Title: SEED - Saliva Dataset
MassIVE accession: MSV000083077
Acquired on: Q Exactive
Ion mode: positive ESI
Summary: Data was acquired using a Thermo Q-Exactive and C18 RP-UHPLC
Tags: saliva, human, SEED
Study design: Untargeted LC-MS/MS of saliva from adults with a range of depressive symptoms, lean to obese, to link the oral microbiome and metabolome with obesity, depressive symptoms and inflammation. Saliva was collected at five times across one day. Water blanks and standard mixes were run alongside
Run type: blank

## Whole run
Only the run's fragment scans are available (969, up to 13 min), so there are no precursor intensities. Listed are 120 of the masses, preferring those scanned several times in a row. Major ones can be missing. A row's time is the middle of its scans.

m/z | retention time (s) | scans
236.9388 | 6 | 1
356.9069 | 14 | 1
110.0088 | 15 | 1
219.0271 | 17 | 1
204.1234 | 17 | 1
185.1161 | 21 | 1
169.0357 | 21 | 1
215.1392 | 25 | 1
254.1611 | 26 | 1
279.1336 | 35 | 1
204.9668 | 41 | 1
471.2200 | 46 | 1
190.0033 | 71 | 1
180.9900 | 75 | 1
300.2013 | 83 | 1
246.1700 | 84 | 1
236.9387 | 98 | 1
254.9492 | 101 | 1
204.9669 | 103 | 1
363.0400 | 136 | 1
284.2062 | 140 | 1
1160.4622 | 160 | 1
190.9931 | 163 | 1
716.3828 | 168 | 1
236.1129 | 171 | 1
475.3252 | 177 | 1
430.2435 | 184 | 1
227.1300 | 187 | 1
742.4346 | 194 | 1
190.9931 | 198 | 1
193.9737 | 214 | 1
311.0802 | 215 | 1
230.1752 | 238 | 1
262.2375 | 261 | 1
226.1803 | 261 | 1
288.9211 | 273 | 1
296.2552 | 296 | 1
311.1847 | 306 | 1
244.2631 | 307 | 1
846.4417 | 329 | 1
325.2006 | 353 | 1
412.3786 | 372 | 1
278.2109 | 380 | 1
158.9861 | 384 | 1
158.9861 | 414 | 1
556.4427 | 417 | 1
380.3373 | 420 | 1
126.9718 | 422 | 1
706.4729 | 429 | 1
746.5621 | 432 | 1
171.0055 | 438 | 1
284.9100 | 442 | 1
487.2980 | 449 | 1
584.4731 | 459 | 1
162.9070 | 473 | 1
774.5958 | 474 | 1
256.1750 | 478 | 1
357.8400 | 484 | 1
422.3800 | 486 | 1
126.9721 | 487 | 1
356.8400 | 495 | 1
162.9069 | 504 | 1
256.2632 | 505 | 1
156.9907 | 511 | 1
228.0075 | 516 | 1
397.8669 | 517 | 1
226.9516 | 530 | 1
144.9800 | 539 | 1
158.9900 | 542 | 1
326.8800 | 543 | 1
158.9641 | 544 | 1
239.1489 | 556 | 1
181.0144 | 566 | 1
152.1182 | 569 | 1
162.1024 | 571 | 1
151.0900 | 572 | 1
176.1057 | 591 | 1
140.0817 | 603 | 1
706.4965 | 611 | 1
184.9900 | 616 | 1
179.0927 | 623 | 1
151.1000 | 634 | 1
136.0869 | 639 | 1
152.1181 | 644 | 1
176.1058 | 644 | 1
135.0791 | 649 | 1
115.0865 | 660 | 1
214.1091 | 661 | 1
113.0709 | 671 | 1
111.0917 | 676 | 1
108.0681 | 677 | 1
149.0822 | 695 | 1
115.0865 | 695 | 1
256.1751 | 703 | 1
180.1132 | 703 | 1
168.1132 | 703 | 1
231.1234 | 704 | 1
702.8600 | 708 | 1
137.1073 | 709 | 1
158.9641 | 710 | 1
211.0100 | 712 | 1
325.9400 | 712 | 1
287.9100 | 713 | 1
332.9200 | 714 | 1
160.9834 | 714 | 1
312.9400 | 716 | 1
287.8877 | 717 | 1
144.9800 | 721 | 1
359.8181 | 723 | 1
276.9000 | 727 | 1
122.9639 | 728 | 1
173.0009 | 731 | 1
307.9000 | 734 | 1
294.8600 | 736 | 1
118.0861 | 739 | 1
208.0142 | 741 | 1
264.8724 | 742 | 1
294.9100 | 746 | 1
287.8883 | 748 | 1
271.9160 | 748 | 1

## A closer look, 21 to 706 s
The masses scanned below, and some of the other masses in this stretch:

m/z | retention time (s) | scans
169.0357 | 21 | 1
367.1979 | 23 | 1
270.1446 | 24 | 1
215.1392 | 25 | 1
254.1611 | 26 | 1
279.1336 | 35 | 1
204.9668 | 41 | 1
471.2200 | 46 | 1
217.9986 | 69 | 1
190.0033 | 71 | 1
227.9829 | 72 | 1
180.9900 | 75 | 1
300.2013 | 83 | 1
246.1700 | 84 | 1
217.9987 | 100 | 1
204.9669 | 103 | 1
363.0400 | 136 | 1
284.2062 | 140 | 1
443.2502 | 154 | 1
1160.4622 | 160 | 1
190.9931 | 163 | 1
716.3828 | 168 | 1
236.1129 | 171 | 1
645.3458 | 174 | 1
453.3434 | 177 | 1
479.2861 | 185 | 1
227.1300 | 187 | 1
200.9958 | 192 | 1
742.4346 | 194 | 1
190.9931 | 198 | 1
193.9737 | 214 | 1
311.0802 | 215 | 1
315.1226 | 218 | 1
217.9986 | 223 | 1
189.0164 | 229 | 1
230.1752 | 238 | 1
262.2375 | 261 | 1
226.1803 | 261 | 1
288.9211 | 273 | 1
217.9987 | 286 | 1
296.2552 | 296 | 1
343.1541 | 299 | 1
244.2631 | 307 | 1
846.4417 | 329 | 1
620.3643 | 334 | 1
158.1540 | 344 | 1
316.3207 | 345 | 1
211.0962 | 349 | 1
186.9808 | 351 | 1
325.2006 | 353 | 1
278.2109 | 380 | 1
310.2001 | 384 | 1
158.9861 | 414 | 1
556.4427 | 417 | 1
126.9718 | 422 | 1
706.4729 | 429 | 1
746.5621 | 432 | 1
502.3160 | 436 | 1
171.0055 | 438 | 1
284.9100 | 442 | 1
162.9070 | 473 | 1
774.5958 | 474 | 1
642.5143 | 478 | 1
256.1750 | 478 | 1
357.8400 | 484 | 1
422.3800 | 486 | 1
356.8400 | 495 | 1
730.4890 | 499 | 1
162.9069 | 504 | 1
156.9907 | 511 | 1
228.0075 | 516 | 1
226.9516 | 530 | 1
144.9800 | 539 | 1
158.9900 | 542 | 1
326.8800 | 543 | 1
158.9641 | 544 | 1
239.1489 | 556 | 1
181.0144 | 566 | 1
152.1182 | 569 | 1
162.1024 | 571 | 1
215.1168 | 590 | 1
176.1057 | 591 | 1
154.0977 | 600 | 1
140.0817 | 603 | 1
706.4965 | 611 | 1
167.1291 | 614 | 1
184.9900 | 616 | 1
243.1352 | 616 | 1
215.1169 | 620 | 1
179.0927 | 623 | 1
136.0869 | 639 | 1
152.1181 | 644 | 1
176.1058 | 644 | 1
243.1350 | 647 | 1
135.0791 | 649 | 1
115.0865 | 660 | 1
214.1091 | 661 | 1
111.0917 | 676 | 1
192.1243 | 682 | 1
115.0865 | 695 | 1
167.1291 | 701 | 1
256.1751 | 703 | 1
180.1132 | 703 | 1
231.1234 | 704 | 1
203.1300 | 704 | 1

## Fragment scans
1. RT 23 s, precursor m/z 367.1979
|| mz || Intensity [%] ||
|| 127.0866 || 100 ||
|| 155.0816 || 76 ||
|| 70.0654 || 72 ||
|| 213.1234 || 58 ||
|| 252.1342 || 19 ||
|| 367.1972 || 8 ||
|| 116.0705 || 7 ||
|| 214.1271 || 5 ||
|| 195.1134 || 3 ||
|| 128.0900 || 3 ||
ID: Tentatively NCC(=O)N1CCCC1C(=O)N1CCCC1C(=O)N1CCCC1C(=O)O or a related isomer (C17H26N4O5, [M+H]+). (p = 0.65). Likely class: Polypeptides.
Peaks: 367.1972 = C17H27N4O5+ (precursor); 252.1342 = C12H18N3O3+; 213.1234 = C10H17N2O3+; 155.0816 = C7H11N2O2+; 127.0866 = C6H11N2O+; 116.0705 = C5H10NO2+; 70.0654 = C4H8N+

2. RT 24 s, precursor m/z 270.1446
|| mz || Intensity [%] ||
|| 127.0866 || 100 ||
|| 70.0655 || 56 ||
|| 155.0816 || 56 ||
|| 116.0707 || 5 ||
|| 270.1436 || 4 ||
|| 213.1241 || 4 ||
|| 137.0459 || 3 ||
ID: [M+H]+ of C12H19N3O4; probably Gly-Pro-Pro, NCC(=O)N1CCCC1C(=O)N1CCCC1C(=O)O or a near isomer. (p = 0.81). Likely class: Polypeptides.
Peaks: 270.1436 = C12H20N3O4+ (precursor); 155.0816 = C7H11N2O2+; 127.0866 = C6H11N2O+; 116.0707 = C5H10NO2+; 70.0655 = C4H8N+

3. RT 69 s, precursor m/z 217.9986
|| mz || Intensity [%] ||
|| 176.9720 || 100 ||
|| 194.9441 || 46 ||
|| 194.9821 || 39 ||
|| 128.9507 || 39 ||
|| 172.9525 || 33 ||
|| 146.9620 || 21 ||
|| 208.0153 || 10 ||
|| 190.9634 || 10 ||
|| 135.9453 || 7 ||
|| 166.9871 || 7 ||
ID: Reads as inorganic or metal-containing ion. (p = 0.80)

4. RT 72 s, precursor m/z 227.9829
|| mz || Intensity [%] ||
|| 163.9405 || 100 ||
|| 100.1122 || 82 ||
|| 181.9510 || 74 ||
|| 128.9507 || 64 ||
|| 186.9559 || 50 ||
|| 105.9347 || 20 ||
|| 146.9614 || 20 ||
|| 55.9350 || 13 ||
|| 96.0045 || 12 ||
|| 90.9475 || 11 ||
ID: Reads as inorganic or metal-containing ion. (p = 0.80)

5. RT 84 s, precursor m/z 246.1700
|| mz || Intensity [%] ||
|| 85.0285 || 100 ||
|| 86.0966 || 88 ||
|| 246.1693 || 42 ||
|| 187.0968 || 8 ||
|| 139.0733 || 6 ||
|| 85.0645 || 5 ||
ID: Composition C12H24NO4+; not identified further. (p = 0.93).
Peaks: 246.1693 = C12H24NO4+ (precursor); 187.0968 = C9H15O4+ (loss of C3H9N); 86.0966 = C5H12N+; 85.0645 = C5H9O+; 85.0285 = C4H5O2+

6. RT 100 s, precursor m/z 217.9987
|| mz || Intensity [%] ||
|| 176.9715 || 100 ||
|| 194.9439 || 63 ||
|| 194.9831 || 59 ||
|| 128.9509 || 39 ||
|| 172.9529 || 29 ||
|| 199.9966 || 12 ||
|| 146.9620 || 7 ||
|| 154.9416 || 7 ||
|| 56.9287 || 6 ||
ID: Reads as inorganic or metal-containing ion. (p = 0.80)

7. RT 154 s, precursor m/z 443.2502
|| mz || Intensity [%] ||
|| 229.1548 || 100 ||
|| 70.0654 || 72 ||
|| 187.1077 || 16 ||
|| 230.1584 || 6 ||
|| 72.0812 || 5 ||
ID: C20H35N4O7+; most likely C20H34N4O7 as [M+H]+. No structure assigned. A better scan would help confirm this. (p = 0.90).
Peaks: 229.1548 = C11H21N2O3+; 187.1077 = C8H15N2O3+; 72.0812 = C4H10N+; 70.0654 = C4H8N+

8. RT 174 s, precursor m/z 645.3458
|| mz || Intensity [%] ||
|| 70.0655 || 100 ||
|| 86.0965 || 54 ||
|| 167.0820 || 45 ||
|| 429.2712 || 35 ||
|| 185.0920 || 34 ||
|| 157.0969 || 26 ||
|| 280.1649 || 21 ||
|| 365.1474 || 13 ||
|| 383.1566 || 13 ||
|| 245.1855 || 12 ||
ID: C28H49N6O11+; most likely C28H48N6O11 as [M+H]+. No structure assigned. (p = 0.99). Likely class: Polypeptides.
Peaks: 245.1855 = C12H25N2O3+; 185.0920 = C8H13N2O3+; 167.0820 = C8H11N2O2+; 157.0969 = C7H13N2O2+; 86.0965 = C5H12N+; 70.0655 = C4H8N+

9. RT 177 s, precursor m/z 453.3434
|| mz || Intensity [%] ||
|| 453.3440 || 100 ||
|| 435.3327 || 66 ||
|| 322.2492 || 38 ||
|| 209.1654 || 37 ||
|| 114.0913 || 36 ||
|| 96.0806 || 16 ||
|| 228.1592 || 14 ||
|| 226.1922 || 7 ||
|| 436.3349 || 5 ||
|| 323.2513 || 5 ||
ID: Composition C24H45N4O4+; not identified further. (p = 0.99). Likely class: Lactams.
Peaks: 453.3440 = C24H45N4O4+ (precursor); 435.3327 = C24H43N4O3+ (loss of H2O); 228.1592 = C12H22NO3+; 226.1922 = C12H24N3O+; 209.1654 = C12H21N2O+; 114.0913 = C6H12NO+; 96.0806 = C6H10N+

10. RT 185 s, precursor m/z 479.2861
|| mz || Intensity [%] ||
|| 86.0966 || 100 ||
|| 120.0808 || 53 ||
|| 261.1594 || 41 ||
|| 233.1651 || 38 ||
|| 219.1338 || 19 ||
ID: Composition C24H39N4O6+; not identified further. (p = 1.00). Likely class: Polypeptides.
Peaks: 261.1594 = C15H21N2O2+; 233.1651 = C14H21N2O+; 219.1338 = C9H19N2O4+; 120.0808 = C8H10N+; 86.0966 = C5H12N+

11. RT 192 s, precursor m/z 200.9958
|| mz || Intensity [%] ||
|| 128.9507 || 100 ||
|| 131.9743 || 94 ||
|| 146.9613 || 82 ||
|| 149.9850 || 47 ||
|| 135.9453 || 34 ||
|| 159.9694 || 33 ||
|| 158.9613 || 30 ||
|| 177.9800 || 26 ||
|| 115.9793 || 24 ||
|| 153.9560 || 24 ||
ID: Reads as inorganic or metal-containing ion. (p = 0.80)

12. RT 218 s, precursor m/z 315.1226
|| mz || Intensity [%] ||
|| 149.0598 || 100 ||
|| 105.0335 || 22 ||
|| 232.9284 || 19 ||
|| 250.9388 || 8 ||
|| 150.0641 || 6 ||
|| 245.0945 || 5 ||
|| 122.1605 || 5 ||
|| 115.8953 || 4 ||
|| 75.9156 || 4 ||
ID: [M+H]+ of C18H18O5, probably Diethylene glycol dibenzoate, O=C(OCCOCCOC(=O)c1ccccc1)c1ccccc1. (p = 0.82).
Candidates for C18H18O5 [M+H]+, with the chance of each: Diethylene glycol dibenzoate, O=C(OCCOCCOC(=O)c1ccccc1)c1ccccc1 (82%); none of these (18%)
Peaks: 149.0598 = C9H9O2+; 105.0335 = C7H5O+ benzoyl

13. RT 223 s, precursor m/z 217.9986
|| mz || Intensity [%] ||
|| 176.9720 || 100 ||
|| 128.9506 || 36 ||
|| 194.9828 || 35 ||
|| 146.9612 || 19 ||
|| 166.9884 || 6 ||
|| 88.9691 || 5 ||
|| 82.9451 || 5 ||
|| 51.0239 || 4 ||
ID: Reads as inorganic or metal-containing ion. (p = 0.80)

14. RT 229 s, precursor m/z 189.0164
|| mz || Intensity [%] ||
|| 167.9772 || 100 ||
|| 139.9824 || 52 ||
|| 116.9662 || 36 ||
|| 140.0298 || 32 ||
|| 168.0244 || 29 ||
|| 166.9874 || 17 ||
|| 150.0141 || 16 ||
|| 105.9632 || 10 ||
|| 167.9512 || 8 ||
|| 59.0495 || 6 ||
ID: Reads as inorganic or metal-containing ion. (p = 0.80)

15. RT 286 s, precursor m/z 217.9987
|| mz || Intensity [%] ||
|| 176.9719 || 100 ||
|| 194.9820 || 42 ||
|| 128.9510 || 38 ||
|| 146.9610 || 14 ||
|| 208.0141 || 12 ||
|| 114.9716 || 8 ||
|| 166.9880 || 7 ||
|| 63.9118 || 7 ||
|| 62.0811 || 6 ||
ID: Reads as inorganic or metal-containing ion. (p = 0.80)

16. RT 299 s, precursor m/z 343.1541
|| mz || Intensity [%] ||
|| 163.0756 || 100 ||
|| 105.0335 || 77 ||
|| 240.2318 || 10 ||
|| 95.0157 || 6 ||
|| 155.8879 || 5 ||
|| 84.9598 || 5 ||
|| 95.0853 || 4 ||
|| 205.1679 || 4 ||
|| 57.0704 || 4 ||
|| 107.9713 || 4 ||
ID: [M+H]+ of C20H22O5; probably Di(propylene glycol) dibenzoate, CC(COCC(C)OC(=O)c1ccccc1)OC(=O)c1ccccc1 or a near isomer. (p = 0.82). Likely class: Benzene and substituted derivatives.
Candidates for C20H22O5 [M+H]+, with the chance of each: Di(propylene glycol) dibenzoate, CC(COCC(C)OC(=O)c1ccccc1)OC(=O)c1ccccc1 (30%); 2-(2-benzoyloxypropoxy)propyl benzoate, CC(COC(=O)c1ccccc1)OCC(C)OC(=O)c1ccccc1 (11%); 3-(3-benzoyloxypropoxy)propyl benzoate, O=C(OCCCOCCCOC(=O)c1ccccc1)c1ccccc1 (10%); 2-(1-benzoyloxypropan-2-yloxy)propyl benzoate, CC(COC(=O)c1ccccc1)OC(C)COC(=O)c1ccccc1 (9%); none of these (40%)
Peaks: 163.0756 = C10H11O2+; 105.0335 = C7H5O+; 95.0853 = C7H11+; 57.0704 = C4H9+

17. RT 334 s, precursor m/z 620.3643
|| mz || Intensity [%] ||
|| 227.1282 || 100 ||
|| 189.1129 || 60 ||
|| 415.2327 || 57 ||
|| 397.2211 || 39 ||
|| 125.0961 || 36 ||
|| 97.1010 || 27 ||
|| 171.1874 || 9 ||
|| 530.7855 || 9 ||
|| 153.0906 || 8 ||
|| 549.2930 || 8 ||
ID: Best ion formula, uncertain: C30H54NO12+.
Peaks: 549.2930 = C26H45O12+ (loss of C4H9N); 415.2327 = C21H35O8+; 397.2211 = C21H33O7+; 227.1282 = C12H19O4+; 189.1129 = C9H17O4+; 153.0906 = C9H13O2+; 125.0961 = C8H13O+; 97.1010 = C7H13+

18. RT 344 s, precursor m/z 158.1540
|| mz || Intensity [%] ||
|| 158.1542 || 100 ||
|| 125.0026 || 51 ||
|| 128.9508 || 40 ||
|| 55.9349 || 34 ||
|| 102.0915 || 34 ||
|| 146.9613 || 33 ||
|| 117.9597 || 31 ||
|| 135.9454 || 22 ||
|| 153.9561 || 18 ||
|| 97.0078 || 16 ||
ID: C9H20NO+; most likely C9H19NO as [M+H]+. No structure assigned. Much of the strong signal is not assigned to this ion.

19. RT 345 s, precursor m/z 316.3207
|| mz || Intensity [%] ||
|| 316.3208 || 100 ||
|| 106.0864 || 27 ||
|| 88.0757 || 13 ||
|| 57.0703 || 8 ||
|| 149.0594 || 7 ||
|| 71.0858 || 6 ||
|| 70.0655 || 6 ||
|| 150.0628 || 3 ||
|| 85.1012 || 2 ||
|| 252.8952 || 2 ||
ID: Composition C19H42NO2+; not identified further. (p = 1.00).
Peaks: 316.3208 = C19H42NO2+ (precursor); 85.1012 = C6H13+; 71.0858 = C5H11+; 57.0703 = C4H9+

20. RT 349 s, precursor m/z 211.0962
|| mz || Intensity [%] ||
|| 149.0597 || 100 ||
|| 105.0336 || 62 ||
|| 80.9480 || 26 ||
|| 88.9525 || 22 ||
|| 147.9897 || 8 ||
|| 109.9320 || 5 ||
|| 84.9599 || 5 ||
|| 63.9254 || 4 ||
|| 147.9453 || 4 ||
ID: Best ion formula, uncertain: C11H15O4+. Another ion of the same compound would help confirm this. (p = 0.84).
Peaks: 149.0597 = C9H9O2+ (loss of C2H6O2); 105.0336 = C7H5O+

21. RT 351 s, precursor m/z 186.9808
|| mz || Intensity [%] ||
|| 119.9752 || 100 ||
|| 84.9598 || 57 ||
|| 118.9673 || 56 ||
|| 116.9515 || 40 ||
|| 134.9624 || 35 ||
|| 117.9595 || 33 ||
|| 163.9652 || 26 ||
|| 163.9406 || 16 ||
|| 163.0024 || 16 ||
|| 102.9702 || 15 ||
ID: Reads as inorganic or metal-containing ion. (p = 0.80)

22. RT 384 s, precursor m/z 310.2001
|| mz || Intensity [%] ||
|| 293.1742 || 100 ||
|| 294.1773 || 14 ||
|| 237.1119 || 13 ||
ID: Composition C17H28NO4+; not identified further. (p = 0.97).
Peaks: 293.1742 = C17H25O4+ (loss of NH3); 237.1119 = C13H17O4+ (loss of C4H11N)

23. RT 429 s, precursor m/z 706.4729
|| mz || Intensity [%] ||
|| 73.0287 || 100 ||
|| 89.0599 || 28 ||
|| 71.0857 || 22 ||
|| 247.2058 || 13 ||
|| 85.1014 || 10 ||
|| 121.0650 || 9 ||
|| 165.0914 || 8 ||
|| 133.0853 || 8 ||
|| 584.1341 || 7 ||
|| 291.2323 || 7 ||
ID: C36H68NO12+; most likely C36H64O12 as [M+NH4]+. No structure assigned. (p = 0.92).
Candidates for C36H64O12 [M+NH4]+, with the chance of each: CCCCCCCCCc1ccc(OCCOCCOCCOCCOCCOCCOCCOCCOCCOCCOC=O)cc1 (in silico) (15%); CCCCCCCCCc1ccc(OCCOCCOCCOCCOCCOCCOCCOCCOCCOCC(=O)OC)cc1 (8%); CCCCCCCCCc1ccc(OCCOCCOCCOCCOCCOCCOCCOCCOCCOCCC(=O)O)cc1 (7%); none of these (70%)
Peaks: 291.2323 = C19H31O2+; 247.2058 = C17H27O+; 165.0914 = C10H13O2+; 133.0853 = C6H13O3+; 121.0650 = C8H9O+; 89.0599 = C4H9O2+; 85.1014 = C6H13+; 73.0287 = C3H5O2+; 71.0857 = C5H11+

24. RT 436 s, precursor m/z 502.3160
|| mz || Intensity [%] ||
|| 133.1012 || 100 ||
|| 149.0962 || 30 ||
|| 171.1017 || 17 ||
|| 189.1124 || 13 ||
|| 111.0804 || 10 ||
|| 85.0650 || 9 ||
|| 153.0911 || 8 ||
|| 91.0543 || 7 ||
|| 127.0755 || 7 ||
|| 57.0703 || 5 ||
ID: Level 3: C29H40O6 | [M+NH4]+ | CCCc1ccc(C2OC(C(O)CO)C3OC(c4ccc(CCC)cc4)OC(CCC)C3O2)cc1 or isomer. Belongs to Benzene and substituted derivatives.
Peaks: 189.1124 = C9H17O4+; 171.1017 = C9H15O3+; 153.0911 = C9H13O2+; 149.0962 = C10H13O+; 133.1012 = C10H13+; 91.0543 = C7H7+; 85.0650 = C5H9O+

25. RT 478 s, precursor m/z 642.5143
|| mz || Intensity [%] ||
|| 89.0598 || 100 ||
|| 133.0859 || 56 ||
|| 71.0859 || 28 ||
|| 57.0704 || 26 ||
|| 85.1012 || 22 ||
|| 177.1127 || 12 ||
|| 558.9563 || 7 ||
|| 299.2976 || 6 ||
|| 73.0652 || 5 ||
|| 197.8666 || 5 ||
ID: C33H72NO10+; most likely C33H68O10 as [M+NH4]+. No structure assigned. (p = 0.95). Likely class: Organooxygen compounds.
Peaks: 299.2976 = C19H39O2+; 177.1127 = C8H17O4+; 133.0859 = C6H13O3+; 89.0598 = C4H9O2+; 85.1012 = C6H13+; 73.0652 = C4H9O+; 71.0859 = C5H11+; 57.0704 = C4H9+

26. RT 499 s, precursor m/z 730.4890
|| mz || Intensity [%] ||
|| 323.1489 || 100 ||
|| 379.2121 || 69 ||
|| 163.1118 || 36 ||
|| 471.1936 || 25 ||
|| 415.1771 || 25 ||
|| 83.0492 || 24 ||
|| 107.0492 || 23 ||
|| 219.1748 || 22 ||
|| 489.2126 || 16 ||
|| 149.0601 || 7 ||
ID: C42H68NO9+; most likely C42H64O9 as [M+NH4]+. No structure assigned. (p = 0.90). Likely class: Benzene and substituted derivatives.
Candidates for C42H64O9 [M+NH4]+, with the chance of each: CCC(=O)OCC(CO)(COC(=O)CCc1cc(C(C)(C)C)c(O)c(C(C)(C)C)c1)COC(=O)CCc1cc(C(C)(C)C)c(O)c(C(C)(C)C)c1 (in silico) (12%); CC(C)(C)c1cc(CCC(=O)OCC(CO)(COCC2CO2)COC(=O)CCc2cc(C(C)(C)C)c(O)c(C(C)(C)C)c2)cc(C(C)(C)C)c1O (in silico) (8%); none of these (80%)
Peaks: 489.2126 = C26H33O9+; 415.1771 = C23H27O7+; 379.2121 = C21H31O6+; 323.1489 = C17H23O6+; 219.1748 = C15H23O+; 163.1118 = C11H15O+; 149.0601 = C9H9O2+; 107.0492 = C7H7O+; 83.0492 = C5H7O+

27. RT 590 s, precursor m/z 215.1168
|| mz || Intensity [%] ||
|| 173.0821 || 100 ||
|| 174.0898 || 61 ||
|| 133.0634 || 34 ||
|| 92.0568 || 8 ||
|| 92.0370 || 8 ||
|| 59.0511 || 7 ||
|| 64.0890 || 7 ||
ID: Precursor ion composition C13H15N2O+; no structure assigned.
Peaks: 174.0898 = C11H12NO+ (loss of C2H3N); 133.0634 = C9H9O+ (loss of C4H6N2); 59.0511 = C3H7O+

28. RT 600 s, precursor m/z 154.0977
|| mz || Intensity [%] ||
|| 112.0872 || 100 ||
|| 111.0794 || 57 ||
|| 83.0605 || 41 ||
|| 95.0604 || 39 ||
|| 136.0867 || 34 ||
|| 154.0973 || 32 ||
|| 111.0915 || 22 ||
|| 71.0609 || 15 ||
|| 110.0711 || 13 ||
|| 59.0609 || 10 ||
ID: C7H12N3O+; most likely C7H11N3O as [M+H]+. No structure assigned. (p = 0.97).
Candidates for C7H11N3O [M+H]+, with the chance of each: N-Acetylhistamine, CC(=O)NCCc1c[nH]cn1 (18%); none of these (82%)
Peaks: 154.0973 = C7H12N3O+ (precursor); 136.0867 = C7H10N3+ (loss of H2O); 112.0872 = C5H10N3+ (loss of C2H2O); 111.0915 = C6H11N2+ (loss of HNCO); 110.0711 = C5H8N3+ (loss of C2H4O); 95.0604 = C5H7N2+ (loss of C2H5NO); 83.0605 = C4H7N2+ (loss of C3H5NO); 71.0609 = C3H7N2+ (loss of C4H5NO); 59.0609 = C2H7N2+ (loss of C5H5NO)

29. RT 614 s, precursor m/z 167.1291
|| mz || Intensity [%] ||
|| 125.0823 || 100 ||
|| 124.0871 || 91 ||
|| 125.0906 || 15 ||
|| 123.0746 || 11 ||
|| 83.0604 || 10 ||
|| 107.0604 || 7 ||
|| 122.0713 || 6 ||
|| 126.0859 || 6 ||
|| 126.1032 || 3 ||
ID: Composition C8H15N4+; not identified further. (p = 1.00).
Peaks: 125.0823 = C5H9N4+ (loss of C3H6); 124.0871 = C6H10N3+ (loss of C2H5N); 122.0713 = C6H8N3+ (loss of C2H7N); 107.0604 = C6H7N2+ (loss of C2H8N2); 83.0604 = C4H7N2+ (loss of C4H8N2)

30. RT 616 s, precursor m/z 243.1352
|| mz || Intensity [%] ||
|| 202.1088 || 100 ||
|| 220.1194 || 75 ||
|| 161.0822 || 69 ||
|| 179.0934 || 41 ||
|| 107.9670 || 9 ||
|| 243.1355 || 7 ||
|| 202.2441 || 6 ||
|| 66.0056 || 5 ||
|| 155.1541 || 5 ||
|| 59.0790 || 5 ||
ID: Composition C12H15N6+; not identified further. Another ion of the same compound would help confirm this. (p = 0.97).
Peaks: 243.1355 = C12H15N6+ (precursor); 202.1088 = C10H12N5+ (loss of C2H3N); 161.0822 = C8H9N4+ (loss of C4H6N2)

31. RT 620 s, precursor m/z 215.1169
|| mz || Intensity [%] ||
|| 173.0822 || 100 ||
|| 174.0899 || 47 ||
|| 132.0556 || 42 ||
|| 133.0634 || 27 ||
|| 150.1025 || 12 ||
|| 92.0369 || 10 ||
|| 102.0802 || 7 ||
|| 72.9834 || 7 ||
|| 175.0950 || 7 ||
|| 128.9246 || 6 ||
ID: Precursor ion composition C13H15N2O+; no structure assigned.
Peaks: 174.0899 = C11H12NO+ (loss of C2H3N); 133.0634 = C9H9O+ (loss of C4H6N2)

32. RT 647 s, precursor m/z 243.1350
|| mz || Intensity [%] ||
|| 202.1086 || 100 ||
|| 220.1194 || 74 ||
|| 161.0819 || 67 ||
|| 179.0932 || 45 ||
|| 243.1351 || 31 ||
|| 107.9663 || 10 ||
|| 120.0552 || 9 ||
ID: Composition C12H15N6+; not identified further. Another ion of the same compound would help confirm this. (p = 0.96).
Peaks: 243.1351 = C12H15N6+ (precursor); 202.1086 = C10H12N5+ (loss of C2H3N); 161.0819 = C8H9N4+ (loss of C4H6N2); 120.0552 = C6H6N3+

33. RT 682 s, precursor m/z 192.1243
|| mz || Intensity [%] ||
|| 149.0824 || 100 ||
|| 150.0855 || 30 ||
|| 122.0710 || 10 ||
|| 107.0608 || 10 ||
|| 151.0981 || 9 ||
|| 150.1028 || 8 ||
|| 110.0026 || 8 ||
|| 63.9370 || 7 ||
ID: Composition C9H14N5+; not identified further. (p = 0.99).
Peaks: 151.0981 = C7H11N4+ (loss of C2H3N); 150.1028 = C8H12N3+ (loss of CH2N2); 149.0824 = C7H9N4+ (loss of C2H5N); 122.0710 = C6H8N3+ (loss of C3H6N2); 107.0608 = C6H7N2+ (loss of C3H7N3)

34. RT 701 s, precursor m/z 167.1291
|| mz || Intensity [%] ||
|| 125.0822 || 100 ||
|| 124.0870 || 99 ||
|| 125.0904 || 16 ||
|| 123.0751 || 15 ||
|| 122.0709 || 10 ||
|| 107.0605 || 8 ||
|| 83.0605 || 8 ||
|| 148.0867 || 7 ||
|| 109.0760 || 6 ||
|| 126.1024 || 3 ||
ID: Composition C8H15N4+; not identified further. (p = 1.00).
Peaks: 125.0822 = C5H9N4+ (loss of C3H6); 124.0870 = C6H10N3+ (loss of C2H5N); 122.0709 = C6H8N3+ (loss of C2H7N); 109.0760 = C6H9N2+ (loss of C2H6N2); 107.0605 = C6H7N2+ (loss of C2H8N2); 83.0605 = C4H7N2+ (loss of C4H8N2)

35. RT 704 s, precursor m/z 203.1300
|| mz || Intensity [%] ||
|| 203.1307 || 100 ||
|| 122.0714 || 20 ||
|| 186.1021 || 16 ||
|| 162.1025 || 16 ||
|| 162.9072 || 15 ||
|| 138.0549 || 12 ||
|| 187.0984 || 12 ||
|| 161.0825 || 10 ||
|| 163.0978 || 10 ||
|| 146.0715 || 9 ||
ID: Composition C11H15N4+; not identified further. (p = 0.93).
Peaks: 203.1307 = C11H15N4+ (precursor); 187.0984 = C10H11N4+ (loss of CH4); 186.1021 = C11H12N3+ (loss of NH3); 163.0978 = C8H11N4+ (loss of C3H4); 162.1025 = C9H12N3+ (loss of C2H3N); 161.0825 = C8H9N4+ (loss of C3H6); 146.0715 = C8H8N3+ (loss of C3H7N); 122.0714 = C6H8N3+ (loss of C5H7N)

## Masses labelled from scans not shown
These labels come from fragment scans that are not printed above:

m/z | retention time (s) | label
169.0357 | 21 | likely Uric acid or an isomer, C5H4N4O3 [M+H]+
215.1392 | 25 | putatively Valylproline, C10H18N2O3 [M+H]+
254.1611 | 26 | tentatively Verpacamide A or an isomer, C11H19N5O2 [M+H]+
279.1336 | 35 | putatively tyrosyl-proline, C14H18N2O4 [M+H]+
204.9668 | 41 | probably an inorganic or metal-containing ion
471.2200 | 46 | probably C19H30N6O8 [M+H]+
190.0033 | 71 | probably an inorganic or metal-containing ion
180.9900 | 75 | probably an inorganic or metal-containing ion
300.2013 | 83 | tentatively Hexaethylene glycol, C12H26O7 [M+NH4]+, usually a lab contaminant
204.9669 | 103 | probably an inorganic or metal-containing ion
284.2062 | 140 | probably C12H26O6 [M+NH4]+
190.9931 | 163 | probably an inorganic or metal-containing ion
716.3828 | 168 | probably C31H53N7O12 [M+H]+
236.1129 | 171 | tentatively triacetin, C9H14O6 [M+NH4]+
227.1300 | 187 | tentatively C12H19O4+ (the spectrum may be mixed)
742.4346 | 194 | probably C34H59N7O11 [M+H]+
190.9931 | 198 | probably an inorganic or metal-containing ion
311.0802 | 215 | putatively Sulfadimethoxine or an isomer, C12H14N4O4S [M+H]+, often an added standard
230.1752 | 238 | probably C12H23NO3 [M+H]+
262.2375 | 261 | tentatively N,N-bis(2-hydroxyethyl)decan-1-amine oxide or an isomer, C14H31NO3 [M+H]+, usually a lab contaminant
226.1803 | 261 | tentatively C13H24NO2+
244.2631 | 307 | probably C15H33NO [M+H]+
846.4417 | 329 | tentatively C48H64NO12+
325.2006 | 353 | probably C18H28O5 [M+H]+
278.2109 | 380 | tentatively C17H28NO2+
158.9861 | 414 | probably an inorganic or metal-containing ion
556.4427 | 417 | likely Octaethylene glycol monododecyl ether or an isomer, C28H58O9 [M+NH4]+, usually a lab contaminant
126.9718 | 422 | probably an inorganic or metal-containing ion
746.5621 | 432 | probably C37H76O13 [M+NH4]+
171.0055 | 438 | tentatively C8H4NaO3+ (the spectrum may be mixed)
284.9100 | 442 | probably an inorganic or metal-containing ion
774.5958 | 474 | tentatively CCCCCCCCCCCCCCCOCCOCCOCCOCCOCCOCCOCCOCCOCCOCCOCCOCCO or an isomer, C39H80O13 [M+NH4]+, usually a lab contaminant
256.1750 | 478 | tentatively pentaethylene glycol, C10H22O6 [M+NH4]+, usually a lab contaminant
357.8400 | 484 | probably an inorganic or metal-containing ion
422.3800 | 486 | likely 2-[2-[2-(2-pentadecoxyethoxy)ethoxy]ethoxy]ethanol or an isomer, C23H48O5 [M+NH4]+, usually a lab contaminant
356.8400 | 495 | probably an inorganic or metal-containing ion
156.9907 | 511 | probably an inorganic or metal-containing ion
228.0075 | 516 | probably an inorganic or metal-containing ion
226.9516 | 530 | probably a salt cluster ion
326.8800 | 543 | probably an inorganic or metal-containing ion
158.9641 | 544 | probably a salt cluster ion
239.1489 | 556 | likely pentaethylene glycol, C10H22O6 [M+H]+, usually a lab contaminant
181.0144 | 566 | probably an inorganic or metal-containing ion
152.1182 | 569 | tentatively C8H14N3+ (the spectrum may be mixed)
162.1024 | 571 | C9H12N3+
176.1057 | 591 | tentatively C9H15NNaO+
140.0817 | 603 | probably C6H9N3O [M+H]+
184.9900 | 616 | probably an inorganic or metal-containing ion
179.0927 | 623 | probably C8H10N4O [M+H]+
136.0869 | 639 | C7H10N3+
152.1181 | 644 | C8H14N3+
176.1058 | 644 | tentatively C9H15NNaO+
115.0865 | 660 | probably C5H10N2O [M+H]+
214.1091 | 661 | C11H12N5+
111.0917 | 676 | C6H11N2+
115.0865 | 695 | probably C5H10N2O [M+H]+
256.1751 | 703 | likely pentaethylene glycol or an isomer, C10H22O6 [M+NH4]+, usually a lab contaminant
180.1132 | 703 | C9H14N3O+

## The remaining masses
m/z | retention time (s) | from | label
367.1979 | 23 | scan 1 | tentatively NCC(=O)N1CCCC1C(=O)N1CCCC1C(=O)N1CCCC1C(=O)O or an isomer, C17H26N4O5 [M+H]+
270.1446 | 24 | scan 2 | likely Gly-Pro-Pro or an isomer, C12H19N3O4 [M+H]+
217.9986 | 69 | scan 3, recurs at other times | probably an inorganic or metal-containing ion (perhaps background, or a peak's tail)
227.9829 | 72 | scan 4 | probably an inorganic or metal-containing ion
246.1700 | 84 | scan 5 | C12H24NO4+
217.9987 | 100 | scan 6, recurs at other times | probably an inorganic or metal-containing ion (perhaps background, or a peak's tail)
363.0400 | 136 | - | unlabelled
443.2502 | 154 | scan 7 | probably C20H34N4O7 [M+H]+
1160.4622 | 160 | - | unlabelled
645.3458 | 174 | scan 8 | probably C28H48N6O11 [M+H]+
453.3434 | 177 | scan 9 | C24H45N4O4+
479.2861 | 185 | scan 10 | C24H39N4O6+
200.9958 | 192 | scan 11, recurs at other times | probably an inorganic or metal-containing ion (perhaps background, or a peak's tail)
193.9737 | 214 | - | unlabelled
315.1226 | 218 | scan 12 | likely Diethylene glycol dibenzoate, C18H18O5 [M+H]+, usually a lab contaminant
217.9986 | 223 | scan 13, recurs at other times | probably an inorganic or metal-containing ion (perhaps background, or a peak's tail)
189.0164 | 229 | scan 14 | probably an inorganic or metal-containing ion
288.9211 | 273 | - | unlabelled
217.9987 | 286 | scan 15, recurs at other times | probably an inorganic or metal-containing ion (perhaps background, or a peak's tail)
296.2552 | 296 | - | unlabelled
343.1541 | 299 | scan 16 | likely Di(propylene glycol) dibenzoate or an isomer, C20H22O5 [M+H]+, usually a lab contaminant
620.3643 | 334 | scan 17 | tentatively C30H54NO12+
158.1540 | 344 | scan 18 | probably C9H19NO [M+H]+ (the spectrum may be mixed)
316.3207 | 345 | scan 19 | C19H42NO2+
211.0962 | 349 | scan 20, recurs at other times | tentatively C11H15O4+ (perhaps background, or a peak's tail)
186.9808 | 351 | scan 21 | probably an inorganic or metal-containing ion
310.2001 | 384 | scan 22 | C17H28NO4+
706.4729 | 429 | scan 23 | probably C36H64O12 [M+NH4]+
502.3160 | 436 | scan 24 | tentatively CCCc1ccc(C2OC(C(O)CO)C3OC(c4ccc(CCC)cc4)OC(CCC)C3O2)cc1 or an isomer, C29H40O6 [M+NH4]+
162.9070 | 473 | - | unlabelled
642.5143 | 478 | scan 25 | probably C33H68O10 [M+NH4]+
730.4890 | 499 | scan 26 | probably C42H64O9 [M+NH4]+
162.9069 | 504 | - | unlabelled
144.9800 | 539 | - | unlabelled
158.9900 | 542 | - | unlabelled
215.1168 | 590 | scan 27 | C13H15N2O+
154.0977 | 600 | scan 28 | probably C7H11N3O [M+H]+
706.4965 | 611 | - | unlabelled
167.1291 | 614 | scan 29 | C8H15N4+
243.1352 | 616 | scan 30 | probably C12H15N6+
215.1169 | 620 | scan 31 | C13H15N2O+
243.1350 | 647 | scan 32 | probably C12H15N6+
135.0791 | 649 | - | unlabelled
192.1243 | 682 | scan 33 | C9H14N5+
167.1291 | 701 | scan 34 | C8H15N4+
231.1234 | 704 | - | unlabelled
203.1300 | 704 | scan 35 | C11H15N4+